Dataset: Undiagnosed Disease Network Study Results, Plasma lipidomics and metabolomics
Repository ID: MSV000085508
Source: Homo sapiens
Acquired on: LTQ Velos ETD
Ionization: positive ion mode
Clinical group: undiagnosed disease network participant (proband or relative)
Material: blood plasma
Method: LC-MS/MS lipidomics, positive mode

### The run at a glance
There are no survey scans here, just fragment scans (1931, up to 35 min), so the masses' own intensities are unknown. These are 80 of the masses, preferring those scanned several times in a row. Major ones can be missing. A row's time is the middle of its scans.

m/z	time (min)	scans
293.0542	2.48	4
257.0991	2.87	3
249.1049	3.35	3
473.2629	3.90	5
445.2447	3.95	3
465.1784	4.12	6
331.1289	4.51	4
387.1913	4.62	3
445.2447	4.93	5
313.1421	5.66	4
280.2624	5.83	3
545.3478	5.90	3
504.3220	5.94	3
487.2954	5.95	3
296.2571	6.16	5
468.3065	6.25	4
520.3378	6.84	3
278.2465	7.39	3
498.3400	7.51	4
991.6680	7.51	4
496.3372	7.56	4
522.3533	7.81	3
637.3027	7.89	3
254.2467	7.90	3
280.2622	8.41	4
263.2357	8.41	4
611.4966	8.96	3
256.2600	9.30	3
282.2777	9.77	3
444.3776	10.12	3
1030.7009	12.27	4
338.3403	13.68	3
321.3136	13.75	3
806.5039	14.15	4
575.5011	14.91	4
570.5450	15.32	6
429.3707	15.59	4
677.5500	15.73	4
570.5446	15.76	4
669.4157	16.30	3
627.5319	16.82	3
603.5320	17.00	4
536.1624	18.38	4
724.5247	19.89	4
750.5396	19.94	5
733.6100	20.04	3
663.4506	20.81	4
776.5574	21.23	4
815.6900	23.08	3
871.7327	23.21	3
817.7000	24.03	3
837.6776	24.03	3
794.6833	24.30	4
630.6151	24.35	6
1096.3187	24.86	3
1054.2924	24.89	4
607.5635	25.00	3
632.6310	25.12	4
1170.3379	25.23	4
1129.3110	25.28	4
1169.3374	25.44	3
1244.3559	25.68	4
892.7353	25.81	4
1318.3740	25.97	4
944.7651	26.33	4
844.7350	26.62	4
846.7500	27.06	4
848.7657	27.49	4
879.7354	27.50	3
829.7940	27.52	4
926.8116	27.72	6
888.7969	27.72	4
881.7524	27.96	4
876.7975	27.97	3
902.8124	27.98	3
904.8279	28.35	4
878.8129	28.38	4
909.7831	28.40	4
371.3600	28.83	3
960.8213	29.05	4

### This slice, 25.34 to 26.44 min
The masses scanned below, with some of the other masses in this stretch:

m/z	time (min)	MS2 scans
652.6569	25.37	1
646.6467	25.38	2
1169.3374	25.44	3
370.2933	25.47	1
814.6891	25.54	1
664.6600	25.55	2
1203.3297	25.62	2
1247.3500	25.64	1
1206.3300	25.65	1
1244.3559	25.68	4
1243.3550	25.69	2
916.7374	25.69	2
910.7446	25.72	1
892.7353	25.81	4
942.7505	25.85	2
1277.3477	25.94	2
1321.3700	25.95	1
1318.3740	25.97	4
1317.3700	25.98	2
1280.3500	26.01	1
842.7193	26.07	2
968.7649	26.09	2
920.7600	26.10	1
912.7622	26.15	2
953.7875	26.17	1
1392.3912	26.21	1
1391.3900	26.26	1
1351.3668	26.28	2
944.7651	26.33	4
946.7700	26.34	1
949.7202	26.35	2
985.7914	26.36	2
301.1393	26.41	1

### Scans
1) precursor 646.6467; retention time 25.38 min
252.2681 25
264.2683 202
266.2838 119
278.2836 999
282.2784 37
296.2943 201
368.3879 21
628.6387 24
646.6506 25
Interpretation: Ion formula C43H84NO2+; adduct and structure open. Estimated probability 0.99. Likely class: Sphingolipids.
Fragment ions: 264.2683: C18H34N+ | 266.2838: C18H36N+ | 278.2836: C19H36N+ | 296.2943: C19H38NO+ | 646.6506: C43H84NO2+ precursor

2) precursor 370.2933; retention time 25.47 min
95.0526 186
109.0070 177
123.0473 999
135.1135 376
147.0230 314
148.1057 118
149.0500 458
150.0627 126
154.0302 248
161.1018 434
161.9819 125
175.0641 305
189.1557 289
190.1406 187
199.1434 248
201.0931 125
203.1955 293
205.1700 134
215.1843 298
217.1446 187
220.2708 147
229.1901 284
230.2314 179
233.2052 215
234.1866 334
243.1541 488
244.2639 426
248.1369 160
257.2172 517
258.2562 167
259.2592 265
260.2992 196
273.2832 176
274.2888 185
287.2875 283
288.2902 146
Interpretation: Tentative composition C21H40NO4+. Much of the strong signal is not assigned to this ion.

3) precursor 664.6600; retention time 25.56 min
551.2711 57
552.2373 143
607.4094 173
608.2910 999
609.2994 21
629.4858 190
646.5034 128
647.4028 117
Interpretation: Tentative composition C43H86NO3+. A better scan would help confirm this. Much of the strong signal is not assigned to this ion.

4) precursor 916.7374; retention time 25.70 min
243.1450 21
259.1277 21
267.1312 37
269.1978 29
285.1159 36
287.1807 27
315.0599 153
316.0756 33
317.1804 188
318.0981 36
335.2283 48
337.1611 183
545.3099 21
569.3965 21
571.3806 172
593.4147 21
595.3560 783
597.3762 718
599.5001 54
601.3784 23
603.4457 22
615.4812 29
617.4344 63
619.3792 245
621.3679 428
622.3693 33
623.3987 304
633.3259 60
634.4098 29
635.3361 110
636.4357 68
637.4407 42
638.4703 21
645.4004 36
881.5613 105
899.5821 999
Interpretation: Tentative composition C59H98NO6+. A better scan would help confirm this. Much of the strong signal is not assigned to this ion.

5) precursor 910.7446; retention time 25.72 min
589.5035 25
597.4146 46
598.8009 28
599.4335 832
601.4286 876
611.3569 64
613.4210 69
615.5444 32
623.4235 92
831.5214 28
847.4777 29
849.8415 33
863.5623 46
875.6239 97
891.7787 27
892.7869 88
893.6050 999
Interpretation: Tentative composition C57H100NO7+. A better scan would help confirm this.

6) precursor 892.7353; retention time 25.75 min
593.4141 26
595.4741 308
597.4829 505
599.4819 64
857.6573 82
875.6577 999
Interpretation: Level 3: TG 54:8 | C57H94O6 | [M+NH4]+. Sum composition; the individual chains are not resolved.

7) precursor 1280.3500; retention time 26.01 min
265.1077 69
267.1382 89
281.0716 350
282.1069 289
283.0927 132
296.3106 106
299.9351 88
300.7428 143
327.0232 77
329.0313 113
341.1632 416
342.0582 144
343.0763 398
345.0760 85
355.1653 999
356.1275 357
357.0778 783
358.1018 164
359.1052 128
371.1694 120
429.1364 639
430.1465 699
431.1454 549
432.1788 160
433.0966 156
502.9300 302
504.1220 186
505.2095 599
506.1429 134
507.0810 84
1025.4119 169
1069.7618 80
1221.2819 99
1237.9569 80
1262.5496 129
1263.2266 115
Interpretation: Reads as siloxane background ion. A better scan would help confirm this. Estimated probability 0.93.

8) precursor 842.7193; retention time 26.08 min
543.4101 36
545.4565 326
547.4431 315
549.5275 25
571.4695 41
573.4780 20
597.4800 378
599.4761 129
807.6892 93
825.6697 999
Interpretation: Ion formula C53H96NO6+; adduct and structure open. Much of the strong signal is not assigned to this ion.

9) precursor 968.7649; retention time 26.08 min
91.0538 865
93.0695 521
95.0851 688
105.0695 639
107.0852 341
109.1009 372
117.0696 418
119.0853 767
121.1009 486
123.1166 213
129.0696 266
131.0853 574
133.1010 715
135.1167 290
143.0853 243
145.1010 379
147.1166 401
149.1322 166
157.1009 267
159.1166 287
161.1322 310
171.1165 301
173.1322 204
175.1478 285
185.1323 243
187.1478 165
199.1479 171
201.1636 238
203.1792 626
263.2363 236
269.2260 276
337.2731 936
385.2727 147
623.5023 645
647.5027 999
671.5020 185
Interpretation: Lipid: TG 60:12 (C63H98O6, [M+NH4]+). Sum composition; the individual chains are not resolved.
Fragment ions: 91.0538: C7H7+ | 93.0695: C7H9+ | 95.0851: C7H11+ | 105.0695: C8H9+ | 107.0852: C8H11+ | 109.1009: C8H13+ | 117.0696: C9H9+ | 119.0853: C9H11+ | 121.1009: C9H13+ | 123.1166: C9H15+ | 129.0696: C10H9+ | 131.0853: C10H11+ | 133.1010: C10H13+ | 135.1167: C10H15+ | 143.0853: C11H11+ | 145.1010: C11H13+ | 147.1166: C11H15+ | 149.1322: C11H17+ | 157.1009: C12H13+ | 159.1166: C12H15+ | 161.1322: C12H17+ | 171.1165: C13H15+ | 173.1322: C13H17+ | 175.1478: C13H19+ | 185.1323: C14H17+ | 187.1478: C14H19+ | 199.1479: C15H19+ | 201.1636: C15H21+ | 203.1792: C15H23+ | 263.2363: C18H31O+ | 269.2260: C20H29+ | 337.2731: C21H37O3+ | 385.2727: C25H37O3+ | 623.5023: C41H67O4+ | 647.5027: C43H67O4+ | 671.5020: C45H67O4+

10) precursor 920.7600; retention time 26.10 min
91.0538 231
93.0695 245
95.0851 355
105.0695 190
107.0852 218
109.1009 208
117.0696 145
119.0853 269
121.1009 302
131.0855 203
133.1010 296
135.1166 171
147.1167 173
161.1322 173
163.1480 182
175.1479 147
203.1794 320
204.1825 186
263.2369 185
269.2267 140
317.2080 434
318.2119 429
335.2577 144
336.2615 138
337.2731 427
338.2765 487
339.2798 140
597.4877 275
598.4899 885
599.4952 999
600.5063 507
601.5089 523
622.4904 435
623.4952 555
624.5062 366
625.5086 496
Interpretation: Tentative composition C59H100NO6+. What was isolated is the M+2 isotope of that ion.

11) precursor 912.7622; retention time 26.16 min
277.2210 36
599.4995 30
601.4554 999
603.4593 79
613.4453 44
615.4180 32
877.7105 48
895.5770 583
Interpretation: Tentative composition C57H102NO7+. A better scan would help confirm this. Much of the strong signal is not assigned to this ion.

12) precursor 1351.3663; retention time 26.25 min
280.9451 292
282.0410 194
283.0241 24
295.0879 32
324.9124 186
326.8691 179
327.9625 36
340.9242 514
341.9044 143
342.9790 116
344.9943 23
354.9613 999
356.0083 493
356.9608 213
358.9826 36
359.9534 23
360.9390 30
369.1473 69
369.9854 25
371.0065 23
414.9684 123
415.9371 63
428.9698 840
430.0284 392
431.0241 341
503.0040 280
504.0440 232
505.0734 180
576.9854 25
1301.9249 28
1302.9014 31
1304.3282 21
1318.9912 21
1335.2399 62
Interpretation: Reads as siloxane background ion. A better scan would help confirm this. Estimated probability 0.93.

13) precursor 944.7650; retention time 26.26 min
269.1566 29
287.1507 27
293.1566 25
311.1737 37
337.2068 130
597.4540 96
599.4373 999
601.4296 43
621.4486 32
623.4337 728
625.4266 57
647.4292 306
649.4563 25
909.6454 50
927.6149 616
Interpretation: Tentative composition C61H102NO6+.

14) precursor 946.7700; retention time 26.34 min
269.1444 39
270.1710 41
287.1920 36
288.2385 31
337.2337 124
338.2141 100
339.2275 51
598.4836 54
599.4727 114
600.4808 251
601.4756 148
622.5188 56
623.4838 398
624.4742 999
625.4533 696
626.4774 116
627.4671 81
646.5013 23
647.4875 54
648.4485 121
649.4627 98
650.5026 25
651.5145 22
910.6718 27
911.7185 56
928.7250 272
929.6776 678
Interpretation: Tentative composition C61H102NO6+. What was isolated is the M+2 isotope of that ion.

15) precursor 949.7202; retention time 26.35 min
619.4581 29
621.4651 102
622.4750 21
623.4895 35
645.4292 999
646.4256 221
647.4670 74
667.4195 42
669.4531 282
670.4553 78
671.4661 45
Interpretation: Ion formula C61H98NaO6+; adduct and structure open. A better scan would help confirm this.

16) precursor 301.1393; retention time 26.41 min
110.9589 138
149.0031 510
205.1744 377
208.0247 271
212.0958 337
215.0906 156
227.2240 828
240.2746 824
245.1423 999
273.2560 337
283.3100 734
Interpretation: Tentative composition C16H22NaO4+. A better scan would help confirm this.

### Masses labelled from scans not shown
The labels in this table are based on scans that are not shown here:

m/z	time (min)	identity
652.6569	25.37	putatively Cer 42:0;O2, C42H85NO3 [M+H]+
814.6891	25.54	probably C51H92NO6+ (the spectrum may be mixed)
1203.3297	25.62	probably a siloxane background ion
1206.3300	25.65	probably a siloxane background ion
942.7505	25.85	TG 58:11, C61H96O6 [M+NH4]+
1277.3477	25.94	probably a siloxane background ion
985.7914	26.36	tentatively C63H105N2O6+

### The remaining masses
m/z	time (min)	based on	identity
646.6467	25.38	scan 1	C43H84NO2+
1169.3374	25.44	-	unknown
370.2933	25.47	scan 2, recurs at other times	tentatively C21H40NO4+ (the spectrum may be mixed) (perhaps background, or a peak's tail)
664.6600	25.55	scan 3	tentatively C43H86NO3+ (the spectrum may be mixed)
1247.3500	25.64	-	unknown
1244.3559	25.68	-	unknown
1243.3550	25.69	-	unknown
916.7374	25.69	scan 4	tentatively C59H98NO6+ (the spectrum may be mixed)
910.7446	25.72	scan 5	tentatively C57H100NO7+
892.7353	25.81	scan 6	TG 54:8, C57H94O6 [M+NH4]+
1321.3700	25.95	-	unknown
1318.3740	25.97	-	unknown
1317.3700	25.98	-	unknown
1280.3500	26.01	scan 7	probably a siloxane background ion
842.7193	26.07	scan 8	probably C53H96NO6+ (the spectrum may be mixed)
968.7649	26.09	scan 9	TG 60:12, C63H98O6 [M+NH4]+
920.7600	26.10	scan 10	perhaps an isotope peak of C59H100NO6+
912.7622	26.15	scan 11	tentatively C57H102NO7+ (the spectrum may be mixed)
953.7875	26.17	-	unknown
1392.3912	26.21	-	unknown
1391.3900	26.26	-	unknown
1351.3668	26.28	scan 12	probably a siloxane background ion
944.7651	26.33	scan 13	tentatively C61H102NO6+
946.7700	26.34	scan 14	perhaps an isotope peak of C61H102NO6+
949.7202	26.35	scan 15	probably C61H98NaO6+
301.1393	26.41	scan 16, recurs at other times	tentatively C16H22NaO4+ (perhaps background, or a peak's tail)